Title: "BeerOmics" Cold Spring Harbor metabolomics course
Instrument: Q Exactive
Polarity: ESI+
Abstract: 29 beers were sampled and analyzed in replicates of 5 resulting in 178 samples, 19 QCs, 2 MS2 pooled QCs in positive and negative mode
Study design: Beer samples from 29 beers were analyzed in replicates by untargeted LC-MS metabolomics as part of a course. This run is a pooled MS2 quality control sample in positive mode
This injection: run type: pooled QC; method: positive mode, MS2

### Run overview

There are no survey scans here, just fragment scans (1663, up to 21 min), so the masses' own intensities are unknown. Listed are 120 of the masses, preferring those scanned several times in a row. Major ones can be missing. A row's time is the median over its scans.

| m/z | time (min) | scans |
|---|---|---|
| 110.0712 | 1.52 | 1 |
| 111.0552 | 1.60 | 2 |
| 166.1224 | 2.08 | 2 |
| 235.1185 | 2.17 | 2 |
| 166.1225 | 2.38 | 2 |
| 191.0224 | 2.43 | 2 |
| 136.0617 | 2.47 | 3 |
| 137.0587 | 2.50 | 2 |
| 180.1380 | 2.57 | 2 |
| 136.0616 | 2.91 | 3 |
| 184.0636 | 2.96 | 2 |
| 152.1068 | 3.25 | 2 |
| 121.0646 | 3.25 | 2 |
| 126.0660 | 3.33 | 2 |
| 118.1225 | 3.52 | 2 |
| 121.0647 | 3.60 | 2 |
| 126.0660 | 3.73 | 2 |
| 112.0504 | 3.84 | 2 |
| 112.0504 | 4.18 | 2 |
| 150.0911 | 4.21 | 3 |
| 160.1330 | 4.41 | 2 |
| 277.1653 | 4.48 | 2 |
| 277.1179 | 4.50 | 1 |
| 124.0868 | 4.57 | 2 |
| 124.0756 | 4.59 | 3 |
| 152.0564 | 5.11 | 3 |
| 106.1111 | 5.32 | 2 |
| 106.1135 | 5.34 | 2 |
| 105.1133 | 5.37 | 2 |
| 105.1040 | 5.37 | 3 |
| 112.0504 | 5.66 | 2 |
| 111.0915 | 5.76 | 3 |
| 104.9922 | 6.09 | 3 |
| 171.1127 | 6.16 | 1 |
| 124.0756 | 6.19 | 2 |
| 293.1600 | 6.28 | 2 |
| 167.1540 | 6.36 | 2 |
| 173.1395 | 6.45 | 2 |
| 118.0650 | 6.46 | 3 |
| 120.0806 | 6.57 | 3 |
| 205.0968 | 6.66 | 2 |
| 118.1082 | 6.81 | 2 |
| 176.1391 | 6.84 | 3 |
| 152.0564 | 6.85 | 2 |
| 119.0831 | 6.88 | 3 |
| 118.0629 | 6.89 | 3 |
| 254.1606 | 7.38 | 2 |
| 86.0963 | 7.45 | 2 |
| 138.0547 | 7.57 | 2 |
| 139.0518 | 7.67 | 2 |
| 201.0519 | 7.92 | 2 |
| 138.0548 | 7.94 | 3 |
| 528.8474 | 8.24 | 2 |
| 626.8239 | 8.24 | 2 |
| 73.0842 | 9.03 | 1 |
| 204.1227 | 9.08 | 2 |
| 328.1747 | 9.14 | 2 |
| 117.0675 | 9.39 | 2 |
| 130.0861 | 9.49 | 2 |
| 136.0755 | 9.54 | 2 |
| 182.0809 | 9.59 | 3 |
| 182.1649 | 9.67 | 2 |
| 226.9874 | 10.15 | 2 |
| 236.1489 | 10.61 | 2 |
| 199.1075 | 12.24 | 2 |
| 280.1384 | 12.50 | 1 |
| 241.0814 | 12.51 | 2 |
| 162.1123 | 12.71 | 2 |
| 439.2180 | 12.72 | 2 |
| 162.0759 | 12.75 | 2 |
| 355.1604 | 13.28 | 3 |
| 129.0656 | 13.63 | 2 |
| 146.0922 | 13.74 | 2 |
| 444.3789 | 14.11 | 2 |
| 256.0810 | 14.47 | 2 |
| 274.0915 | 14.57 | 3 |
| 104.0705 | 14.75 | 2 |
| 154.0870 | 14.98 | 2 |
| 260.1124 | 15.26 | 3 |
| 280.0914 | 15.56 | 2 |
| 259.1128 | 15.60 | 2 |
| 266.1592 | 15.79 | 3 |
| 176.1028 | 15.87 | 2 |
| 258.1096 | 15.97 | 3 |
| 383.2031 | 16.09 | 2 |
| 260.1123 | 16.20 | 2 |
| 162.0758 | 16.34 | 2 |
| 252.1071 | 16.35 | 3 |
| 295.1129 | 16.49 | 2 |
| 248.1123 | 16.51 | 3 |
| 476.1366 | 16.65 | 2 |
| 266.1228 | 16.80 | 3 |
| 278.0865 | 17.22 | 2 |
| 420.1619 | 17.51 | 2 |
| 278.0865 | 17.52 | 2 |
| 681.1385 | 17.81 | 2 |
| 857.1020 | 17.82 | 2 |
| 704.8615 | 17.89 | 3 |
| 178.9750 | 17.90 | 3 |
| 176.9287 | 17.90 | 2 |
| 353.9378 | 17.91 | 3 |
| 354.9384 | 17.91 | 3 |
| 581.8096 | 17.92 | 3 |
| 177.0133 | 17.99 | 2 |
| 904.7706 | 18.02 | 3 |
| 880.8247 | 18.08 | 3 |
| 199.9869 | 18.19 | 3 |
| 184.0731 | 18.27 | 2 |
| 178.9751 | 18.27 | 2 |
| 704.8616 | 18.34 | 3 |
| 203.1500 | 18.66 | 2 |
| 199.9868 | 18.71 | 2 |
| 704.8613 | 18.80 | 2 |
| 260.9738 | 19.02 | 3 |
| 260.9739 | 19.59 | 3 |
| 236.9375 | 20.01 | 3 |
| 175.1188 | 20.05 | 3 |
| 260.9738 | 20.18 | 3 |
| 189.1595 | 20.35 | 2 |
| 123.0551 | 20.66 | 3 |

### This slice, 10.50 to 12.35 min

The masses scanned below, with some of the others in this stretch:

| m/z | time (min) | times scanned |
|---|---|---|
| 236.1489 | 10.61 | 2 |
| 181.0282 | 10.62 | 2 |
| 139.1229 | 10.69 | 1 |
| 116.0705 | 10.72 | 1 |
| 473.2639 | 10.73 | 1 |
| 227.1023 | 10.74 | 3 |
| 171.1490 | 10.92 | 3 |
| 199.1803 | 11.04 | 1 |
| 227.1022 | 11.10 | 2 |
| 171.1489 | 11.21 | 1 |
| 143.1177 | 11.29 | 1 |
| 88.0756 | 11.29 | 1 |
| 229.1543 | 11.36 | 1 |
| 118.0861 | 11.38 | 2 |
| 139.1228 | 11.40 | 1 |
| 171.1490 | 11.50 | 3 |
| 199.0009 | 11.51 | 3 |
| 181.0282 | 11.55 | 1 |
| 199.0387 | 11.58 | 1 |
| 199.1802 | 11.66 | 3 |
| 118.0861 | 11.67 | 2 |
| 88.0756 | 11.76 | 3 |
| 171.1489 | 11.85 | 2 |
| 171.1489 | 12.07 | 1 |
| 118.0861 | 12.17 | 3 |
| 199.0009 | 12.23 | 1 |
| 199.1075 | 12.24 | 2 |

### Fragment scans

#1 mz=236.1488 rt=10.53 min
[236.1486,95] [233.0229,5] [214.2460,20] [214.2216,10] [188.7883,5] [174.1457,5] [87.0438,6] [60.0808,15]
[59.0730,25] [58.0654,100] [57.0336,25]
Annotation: Ion formula C10H22NO5+; adduct and structure open. Confidence 1.00.
Chance of each structure for C10H22NO5 [M]+: COC1OC(C[N+](C)(C)C)C(O)C(O)C1O: 0.15; COC1OC(CO)C(O)C(O)C1[N+](C)(C)C: 0.12; C[N+](C)(C)CC(O)CC(=O)OCC(O)CO (in silico): 0.04; other: 0.69
Peak assignments: 57.0336 C3H5O+; 58.0654 C3H8N+; 60.0808 C3H10N+; 87.0438 C4H7O2+; 236.1486 C10H22NO5+ (precursor)

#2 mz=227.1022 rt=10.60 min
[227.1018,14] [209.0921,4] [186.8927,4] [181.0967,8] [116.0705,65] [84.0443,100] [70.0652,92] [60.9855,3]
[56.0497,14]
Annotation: C10H14N2O4, seen as [M+H]+. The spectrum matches PyroGlu-Pro, C1(C(=O)N2CCCC2C(=O)O)CCC(=O)N1 (MSI level 2).
Peak assignments: 56.0497 C3H6N+; 70.0652 C4H8N+ pyrrolinium (proline/pyrrolidine immonium); 84.0443 C4H6NO+ from *C1CCC(=O)N1; 116.0705 C5H10NO2+; 181.0967 C9H13N2O2+ (loss of CH2O2); 209.0921 C10H13N2O3+ (loss of H2O); 227.1018 C10H15N2O4+ (precursor)

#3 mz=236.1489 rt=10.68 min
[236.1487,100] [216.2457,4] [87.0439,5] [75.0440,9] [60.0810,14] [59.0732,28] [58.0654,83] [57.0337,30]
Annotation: Ion formula C10H22NO5+; adduct and structure open. Confidence 0.99. Likely class: Carboxylic acids and derivatives.
Peak assignments: 57.0337 C3H5O+; 58.0654 C3H8N+; 60.0810 C3H10N+; 75.0440 C3H7O2+; 87.0439 C4H7O2+; 236.1487 C10H22NO5+ (precursor)

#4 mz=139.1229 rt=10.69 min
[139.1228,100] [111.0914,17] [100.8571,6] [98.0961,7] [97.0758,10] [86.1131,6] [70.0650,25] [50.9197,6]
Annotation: Ion formula C8H15N2+; adduct and structure open. Confidence 0.99.
Peak assignments: 70.0650 C4H8N+ (loss of C4H7N); 97.0758 C5H9N2+ (loss of C3H6); 98.0961 C6H12N+ (loss of C2H3N); 111.0914 C6H11N2+ (loss of C2H4); 139.1228 C8H15N2+ (precursor)

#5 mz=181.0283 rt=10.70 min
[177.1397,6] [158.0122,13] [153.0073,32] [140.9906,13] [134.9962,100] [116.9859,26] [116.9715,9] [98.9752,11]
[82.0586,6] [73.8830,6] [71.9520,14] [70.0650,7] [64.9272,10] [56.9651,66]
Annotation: Probably not a sample metabolite as such: calcium adduct ion, CaC6H9N2O2+. Confidence 0.56.

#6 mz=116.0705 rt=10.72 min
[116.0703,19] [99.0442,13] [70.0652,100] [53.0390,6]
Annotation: Ion formula C5H10NO2+; adduct and structure open. Confidence 1.00. Likely class: Carboxylic acids and derivatives. Possibly formed in the source.
Peak assignments: 53.0390 C4H5+ (loss of CH5NO2); 70.0652 C4H8N+ (loss of CH2O2); 99.0442 C5H7O2+ (loss of NH3); 116.0703 C5H10NO2+ (precursor)

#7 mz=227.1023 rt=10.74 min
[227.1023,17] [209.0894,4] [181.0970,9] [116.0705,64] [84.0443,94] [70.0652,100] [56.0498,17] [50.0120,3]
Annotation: PyroGlu-Pro, C10H14N2O4, [M+H]+, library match (level 2). SMILES O=C1CCC(C(=O)N2CCCC2C(=O)O)N1. Compound class: Organic acids and derivatives > Carboxylic acids and derivatives.
Peak assignments: 56.0498 C3H6N+; 70.0652 C4H8N+ pyrrolinium (proline/pyrrolidine immonium); 84.0443 C4H6NO+ from *C1CCC(=O)N1; 116.0705 C5H10NO2+; 181.0970 C9H13N2O2+ (loss of CH2O2); 227.1023 C10H15N2O4+ (precursor)

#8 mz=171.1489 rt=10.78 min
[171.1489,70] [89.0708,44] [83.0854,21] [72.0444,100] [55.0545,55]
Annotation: Ion C9H19N2O+, likely [M+H]+ of C9H18N2O; structure open. Confidence 0.98.
Chance of each structure for C9H18N2O [M+H]+: 3-Cyclohexyl-1,1-dimethylurea, CN(C)C(=O)NC1CCCCC1: 0.26; other: 0.74
Peak assignments: 55.0545 C4H7+; 72.0444 C3H6NO+ (loss of C6H13N); 83.0854 C6H11+ (loss of C3H8N2O); 89.0708 C3H9N2O+ (loss of C6H10); 171.1489 C9H19N2O+ (precursor)

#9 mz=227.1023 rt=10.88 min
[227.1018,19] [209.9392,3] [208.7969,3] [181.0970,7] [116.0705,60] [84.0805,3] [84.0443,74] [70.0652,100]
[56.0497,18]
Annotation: [M+H]+, C10H14N2O4, O=C1CCC(C(=O)N2CCCC2C(=O)O)N1, PyroGlu-Pro [level 2].
Peak assignments: 56.0497 C3H6N+; 70.0652 C4H8N+ pyrrolinium (proline/pyrrolidine immonium); 84.0443 C4H6NO+ from *C1CCC(=O)N1; 84.0805 C5H10N+; 116.0705 C5H10NO2+; 181.0970 C9H13N2O2+ (loss of CH2O2); 227.1018 C10H15N2O4+ (precursor)

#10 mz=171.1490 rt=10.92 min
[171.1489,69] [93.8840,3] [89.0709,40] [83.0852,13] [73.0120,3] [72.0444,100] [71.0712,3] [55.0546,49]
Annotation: Likely 3-Cyclohexyl-1,1-dimethylurea, CN(C)C(=O)NC1CCCCC1 (C9H18N2O, [M+H]+). Confidence 0.71.
Chance of each structure for C9H18N2O [M+H]+: 3-Cyclohexyl-1,1-dimethylurea, CN(C)C(=O)NC1CCCCC1: 0.71; other: 0.29
Peak assignments: 55.0546 C4H7+; 72.0444 C3H6NO+ (loss of C6H13N); 83.0852 C6H11+ from *C1CCCCC1; 89.0709 C3H9N2O+ (loss of C6H10); 171.1489 C9H19N2O+ (precursor)

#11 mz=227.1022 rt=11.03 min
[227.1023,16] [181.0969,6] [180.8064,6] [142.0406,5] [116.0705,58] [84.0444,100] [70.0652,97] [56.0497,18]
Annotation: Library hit: PyroGlu-Pro; C10H14N2O4; [M+H]+; OC(=O)C1CCCN1C(=O)C1CCC(=O)N1. Isomers are not excluded.
Peak assignments: 56.0497 C3H6N+; 70.0652 C4H8N+ pyrrolinium (proline/pyrrolidine immonium); 84.0444 C4H6NO+ from *C1CCC(=O)N1; 116.0705 C5H10NO2+; 181.0969 C9H13N2O2+ (loss of CH2O2); 227.1023 C10H15N2O4+ (precursor)

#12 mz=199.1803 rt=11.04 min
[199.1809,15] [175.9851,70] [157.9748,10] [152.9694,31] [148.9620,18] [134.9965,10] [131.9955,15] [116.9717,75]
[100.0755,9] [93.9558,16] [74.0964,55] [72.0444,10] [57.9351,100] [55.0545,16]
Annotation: Tentative composition C11H23N2O+. The call may need more than this one scan. Much of the strong signal is not assigned to this ion.

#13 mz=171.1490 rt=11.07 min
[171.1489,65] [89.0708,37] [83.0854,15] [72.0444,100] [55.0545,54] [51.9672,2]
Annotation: Ion C9H19N2O+, likely [M+H]+ of C9H18N2O; structure open. Confidence 0.98.
Chance of each structure for C9H18N2O [M+H]+: 3-Cyclohexyl-1,1-dimethylurea, CN(C)C(=O)NC1CCCCC1: 0.26; other: 0.74
Peak assignments: 55.0545 C4H7+; 72.0444 C3H6NO+ (loss of C6H13N); 83.0854 C6H11+ (loss of C3H8N2O); 89.0708 C3H9N2O+ (loss of C6H10); 171.1489 C9H19N2O+ (precursor)

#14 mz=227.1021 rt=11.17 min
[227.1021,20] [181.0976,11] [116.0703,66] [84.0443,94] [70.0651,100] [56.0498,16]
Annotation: Putatively PyroGlu-Pro (C10H14N2O4, [M+H]+): O=C1CCC(C(=O)N2CCCC2C(=O)O)N1.
Peak assignments: 56.0498 C3H6N+; 70.0651 C4H8N+ pyrrolinium (proline/pyrrolidine immonium); 84.0443 C4H6NO+ from *C1CCC(=O)N1; 116.0703 C5H10NO2+; 181.0976 C9H13N2O2+ (loss of CH2O2); 227.1021 C10H15N2O4+ (precursor)

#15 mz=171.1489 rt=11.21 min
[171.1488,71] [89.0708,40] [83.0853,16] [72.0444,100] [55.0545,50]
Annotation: Ion C9H19N2O+, likely [M+H]+ of C9H18N2O; structure open. Confidence 0.98.
Chance of each structure for C9H18N2O [M+H]+: 3-Cyclohexyl-1,1-dimethylurea, CN(C)C(=O)NC1CCCCC1: 0.26; other: 0.74
Peak assignments: 55.0545 C4H7+; 72.0444 C3H6NO+ (loss of C6H13N); 83.0853 C6H11+ (loss of C3H8N2O); 89.0708 C3H9N2O+ (loss of C6H10); 171.1488 C9H19N2O+ (precursor)

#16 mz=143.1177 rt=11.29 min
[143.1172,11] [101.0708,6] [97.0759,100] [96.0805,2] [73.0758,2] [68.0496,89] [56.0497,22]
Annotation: Ion formula C7H15N2O+; adduct and structure open. Confidence 0.98.
Peak assignments: 56.0497 C3H6N+ (loss of C4H9NO); 68.0496 C4H6N+ (loss of C3H9NO); 97.0759 C5H9N2+ (loss of C2H6O); 101.0708 C4H9N2O+ (loss of C3H6); 143.1172 C7H15N2O+ (precursor)

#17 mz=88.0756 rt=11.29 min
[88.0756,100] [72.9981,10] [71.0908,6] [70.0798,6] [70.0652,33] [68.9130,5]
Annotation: Ion C4H10NO+, likely [M+H]+ of C4H9NO; structure open. Confidence 0.98.
Chance of each structure for C4H9NO [M+H]+: 2-(1-Aziridinyl)ethanol, OCCN1CC1: 0.27; 3-aminobut-3-en-2-ol, C=C(N)C(C)O: 0.06; (1-methylaziridin-2-yl)methanol, CN1CC1CO: 0.06; other: 0.61
Peak assignments: 70.0652 C4H8N+ (loss of H2O); 88.0756 C4H10NO+ (precursor)

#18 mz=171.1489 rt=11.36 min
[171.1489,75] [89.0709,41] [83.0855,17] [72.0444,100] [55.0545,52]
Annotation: Ion C9H19N2O+, likely [M+H]+ of C9H18N2O; structure open. Confidence 0.98.
Chance of each structure for C9H18N2O [M+H]+: 3-Cyclohexyl-1,1-dimethylurea, CN(C)C(=O)NC1CCCCC1: 0.26; other: 0.74
Peak assignments: 55.0545 C4H7+; 72.0444 C3H6NO+ (loss of C6H13N); 83.0855 C6H11+ (loss of C3H8N2O); 89.0709 C3H9N2O+ (loss of C6H10); 171.1489 C9H19N2O+ (precursor)

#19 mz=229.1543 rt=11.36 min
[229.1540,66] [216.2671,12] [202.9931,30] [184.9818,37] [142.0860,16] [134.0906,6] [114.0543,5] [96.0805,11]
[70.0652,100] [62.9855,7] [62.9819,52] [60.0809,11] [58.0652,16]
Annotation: Tentative composition C11H21N2O3+. Confidence 0.57.
Peak assignments: 58.0652 C3H8N+; 60.0809 C3H10N+; 70.0652 C4H8N+; 96.0805 C6H10N+; 114.0543 C5H8NO2+; 142.0860 C7H12NO2+ (loss of C4H9NO); 229.1540 C11H21N2O3+ (precursor)

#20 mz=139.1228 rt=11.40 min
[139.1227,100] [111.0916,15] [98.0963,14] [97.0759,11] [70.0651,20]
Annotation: Ion formula C8H15N2+; adduct and structure open. Confidence 1.00.
Peak assignments: 70.0651 C4H8N+ (loss of C4H7N); 97.0759 C5H9N2+ (loss of C3H6); 98.0963 C6H12N+ (loss of C2H3N); 111.0916 C6H11N2+ (loss of C2H4); 139.1227 C8H15N2+ (precursor)

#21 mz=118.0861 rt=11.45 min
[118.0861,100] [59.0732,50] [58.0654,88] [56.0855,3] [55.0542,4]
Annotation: Ion formula C5H12NO2+; adduct and structure open. Confidence 1.00. Likely class: Carboxylic acids and derivatives.
Peak assignments: 55.0542 C4H7+ (loss of CH5NO2); 58.0654 C3H8N+ (loss of C2H4O2); 118.0861 C5H12NO2+ (precursor)

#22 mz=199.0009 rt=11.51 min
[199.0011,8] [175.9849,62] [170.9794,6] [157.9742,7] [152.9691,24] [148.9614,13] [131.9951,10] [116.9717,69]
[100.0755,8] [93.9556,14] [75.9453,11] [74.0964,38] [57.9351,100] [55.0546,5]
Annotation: Likely inorganic or metal-containing ion. Confidence 0.80.

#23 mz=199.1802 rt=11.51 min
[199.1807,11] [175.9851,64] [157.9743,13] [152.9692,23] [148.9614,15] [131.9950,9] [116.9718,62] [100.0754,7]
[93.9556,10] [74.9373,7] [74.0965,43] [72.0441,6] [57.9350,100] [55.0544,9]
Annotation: Tentative composition C11H23N2O+. The call may need more than this one scan. Much of the strong signal is not assigned to this ion.

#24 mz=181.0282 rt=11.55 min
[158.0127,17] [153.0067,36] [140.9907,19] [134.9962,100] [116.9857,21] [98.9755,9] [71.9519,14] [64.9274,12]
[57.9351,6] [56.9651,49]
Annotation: Probably not a sample metabolite as such: calcium adduct ion, CaC6H9N2O2+. Confidence 0.56.

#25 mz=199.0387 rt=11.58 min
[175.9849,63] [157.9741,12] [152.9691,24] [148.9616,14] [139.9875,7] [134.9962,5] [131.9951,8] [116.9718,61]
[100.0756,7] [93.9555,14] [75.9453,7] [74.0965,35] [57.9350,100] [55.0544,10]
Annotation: Likely inorganic or metal-containing ion. Confidence 0.80.

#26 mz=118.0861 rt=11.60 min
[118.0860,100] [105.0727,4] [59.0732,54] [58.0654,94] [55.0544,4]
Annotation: Ion formula C5H12NO2+; adduct and structure open. Confidence 1.00. Likely class: Carboxylic acids and derivatives.
Peak assignments: 58.0654 C3H8N+ (loss of C2H4O2); 118.0860 C5H12NO2+ (precursor)

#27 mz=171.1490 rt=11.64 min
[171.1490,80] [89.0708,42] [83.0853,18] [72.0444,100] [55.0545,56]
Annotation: Ion C9H19N2O+, likely [M+H]+ of C9H18N2O; structure open. Confidence 0.98.
Chance of each structure for C9H18N2O [M+H]+: 3-Cyclohexyl-1,1-dimethylurea, CN(C)C(=O)NC1CCCCC1: 0.26; other: 0.74
Peak assignments: 55.0545 C4H7+; 72.0444 C3H6NO+ (loss of C6H13N); 83.0853 C6H11+ (loss of C3H8N2O); 89.0708 C3H9N2O+ (loss of C6H10); 171.1490 C9H19N2O+ (precursor)

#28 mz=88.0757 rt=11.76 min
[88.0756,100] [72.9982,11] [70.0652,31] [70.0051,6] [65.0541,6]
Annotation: Ion C4H10NO+, likely [M+H]+ of C4H9NO; structure open. Confidence 0.98.
Chance of each structure for C4H9NO [M+H]+: 2-(1-Aziridinyl)ethanol, OCCN1CC1: 0.30; 2-aminobut-3-en-2-ol, C=CC(C)(N)O: 0.05; (1-methylaziridin-2-yl)methanol, CN1CC1CO: 0.04; other: 0.61
Peak assignments: 70.0652 C4H8N+ (loss of H2O); 88.0756 C4H10NO+ (precursor)

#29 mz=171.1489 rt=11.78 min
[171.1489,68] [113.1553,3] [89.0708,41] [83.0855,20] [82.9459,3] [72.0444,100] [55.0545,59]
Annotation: Likely 3-Cyclohexyl-1,1-dimethylurea, CN(C)C(=O)NC1CCCCC1 (C9H18N2O, [M+H]+). Confidence 0.71.
Chance of each structure for C9H18N2O [M+H]+: 3-Cyclohexyl-1,1-dimethylurea, CN(C)C(=O)NC1CCCCC1: 0.71; other: 0.29
Peak assignments: 55.0545 C4H7+; 72.0444 C3H6NO+ (loss of C6H13N); 83.0855 C6H11+ from *C1CCCCC1; 89.0708 C3H9N2O+ (loss of C6H10); 171.1489 C9H19N2O+ (precursor)

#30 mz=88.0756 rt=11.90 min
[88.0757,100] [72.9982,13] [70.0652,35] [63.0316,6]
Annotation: Ion C4H10NO+, likely [M+H]+ of C4H9NO; structure open. Confidence 0.97.
Chance of each structure for C4H9NO [M+H]+: 2-(1-Aziridinyl)ethanol, OCCN1CC1: 0.26; (1-methylaziridin-2-yl)methanol, CN1CC1CO: 0.05; 2-aminobut-3-en-2-ol, C=CC(C)(N)O: 0.05; other: 0.64
Peak assignments: 70.0652 C4H8N+ (loss of H2O); 88.0757 C4H10NO+ (precursor)

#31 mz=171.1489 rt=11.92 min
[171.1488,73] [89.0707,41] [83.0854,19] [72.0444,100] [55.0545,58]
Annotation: Ion C9H19N2O+, likely [M+H]+ of C9H18N2O; structure open. Confidence 0.98.
Chance of each structure for C9H18N2O [M+H]+: 3-Cyclohexyl-1,1-dimethylurea, CN(C)C(=O)NC1CCCCC1: 0.26; other: 0.74
Peak assignments: 55.0545 C4H7+; 72.0444 C3H6NO+ (loss of C6H13N); 83.0854 C6H11+ (loss of C3H8N2O); 89.0707 C3H9N2O+ (loss of C6H10); 171.1488 C9H19N2O+ (precursor)

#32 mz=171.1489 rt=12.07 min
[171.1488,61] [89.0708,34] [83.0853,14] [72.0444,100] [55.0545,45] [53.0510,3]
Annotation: Ion C9H19N2O+, likely [M+H]+ of C9H18N2O; structure open. Confidence 0.98.
Chance of each structure for C9H18N2O [M+H]+: 3-Cyclohexyl-1,1-dimethylurea, CN(C)C(=O)NC1CCCCC1: 0.26; other: 0.74
Peak assignments: 55.0545 C4H7+; 72.0444 C3H6NO+ (loss of C6H13N); 83.0853 C6H11+ (loss of C3H8N2O); 89.0708 C3H9N2O+ (loss of C6H10); 171.1488 C9H19N2O+ (precursor)

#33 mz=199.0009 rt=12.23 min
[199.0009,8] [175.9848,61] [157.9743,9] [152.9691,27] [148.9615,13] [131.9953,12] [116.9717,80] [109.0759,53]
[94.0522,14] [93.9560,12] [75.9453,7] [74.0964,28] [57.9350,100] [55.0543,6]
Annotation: Likely inorganic or metal-containing ion. Confidence 0.80.

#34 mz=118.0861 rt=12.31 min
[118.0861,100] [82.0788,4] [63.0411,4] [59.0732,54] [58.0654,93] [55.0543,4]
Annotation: Ion formula C5H12NO2+; adduct and structure open. Confidence 1.00. Likely class: Carboxylic acids and derivatives.
Peak assignments: 55.0543 C4H7+ (loss of CH5NO2); 58.0654 C3H8N+ (loss of C2H4O2); 118.0861 C5H12NO2+ (precursor)

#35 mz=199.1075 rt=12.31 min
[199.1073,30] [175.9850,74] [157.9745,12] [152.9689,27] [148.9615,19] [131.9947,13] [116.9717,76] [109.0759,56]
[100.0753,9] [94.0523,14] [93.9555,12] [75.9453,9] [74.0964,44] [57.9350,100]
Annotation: Tentative composition C9H15N2O3+. The call may need more than this one scan. Much of the strong signal is not assigned to this ion.

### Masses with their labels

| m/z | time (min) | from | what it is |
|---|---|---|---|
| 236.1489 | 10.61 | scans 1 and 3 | C10H22NO5+ |
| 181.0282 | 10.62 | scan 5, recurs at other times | probably a calcium adduct ion (perhaps background, or a peak's tail) |
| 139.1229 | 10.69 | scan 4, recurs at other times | C8H15N2+ (perhaps background, or a peak's tail) |
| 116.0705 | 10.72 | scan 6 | C5H10NO2+ |
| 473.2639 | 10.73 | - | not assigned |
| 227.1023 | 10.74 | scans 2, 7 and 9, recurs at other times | putatively PyroGlu-Pro, C10H14N2O4 [M+H]+ (perhaps background, or a peak's tail) |
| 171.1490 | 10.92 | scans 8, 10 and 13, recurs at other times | likely 3-Cyclohexyl-1,1-dimethylurea, C9H18N2O [M+H]+ (perhaps background, or a peak's tail) |
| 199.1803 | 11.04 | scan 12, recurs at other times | tentatively C11H23N2O+ (the spectrum may be mixed) (perhaps background, or a peak's tail) |
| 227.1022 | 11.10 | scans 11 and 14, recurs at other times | putatively PyroGlu-Pro, C10H14N2O4 [M+H]+ (perhaps background, or a peak's tail) |
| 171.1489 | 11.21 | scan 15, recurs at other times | probably C9H18N2O [M+H]+ (perhaps background, or a peak's tail) |
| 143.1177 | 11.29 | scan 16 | C7H15N2O+ |
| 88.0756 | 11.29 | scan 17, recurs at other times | probably C4H9NO [M+H]+ (perhaps background, or a peak's tail) |
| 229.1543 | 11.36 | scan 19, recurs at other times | tentatively C11H21N2O3+ (perhaps background, or a peak's tail) |
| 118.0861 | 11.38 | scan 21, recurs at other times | C5H12NO2+ (perhaps background, or a peak's tail) |
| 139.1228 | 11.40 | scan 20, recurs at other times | C8H15N2+ (perhaps background, or a peak's tail) |
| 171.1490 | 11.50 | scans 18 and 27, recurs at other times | probably C9H18N2O [M+H]+ (perhaps background, or a peak's tail) |
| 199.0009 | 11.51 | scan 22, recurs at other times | probably an inorganic or metal-containing ion (perhaps background, or a peak's tail) |
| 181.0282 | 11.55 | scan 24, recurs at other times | probably a calcium adduct ion (perhaps background, or a peak's tail) |
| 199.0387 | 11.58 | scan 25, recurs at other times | probably an inorganic or metal-containing ion (perhaps background, or a peak's tail) |
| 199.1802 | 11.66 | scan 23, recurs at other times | tentatively C11H23N2O+ (the spectrum may be mixed) (perhaps background, or a peak's tail) |
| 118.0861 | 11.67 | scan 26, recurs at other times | C5H12NO2+ (perhaps background, or a peak's tail) |
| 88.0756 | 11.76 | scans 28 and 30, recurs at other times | probably C4H9NO [M+H]+ (perhaps background, or a peak's tail) |
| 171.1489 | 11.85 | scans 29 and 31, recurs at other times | likely 3-Cyclohexyl-1,1-dimethylurea, C9H18N2O [M+H]+ (perhaps background, or a peak's tail) |
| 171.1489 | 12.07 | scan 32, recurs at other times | probably C9H18N2O [M+H]+ (perhaps background, or a peak's tail) |
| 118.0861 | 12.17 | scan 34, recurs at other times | C5H12NO2+ (perhaps background, or a peak's tail) |
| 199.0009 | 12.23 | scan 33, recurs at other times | probably an inorganic or metal-containing ion (perhaps background, or a peak's tail) |
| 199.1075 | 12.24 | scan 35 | tentatively C9H15N2O3+ (the spectrum may be mixed) |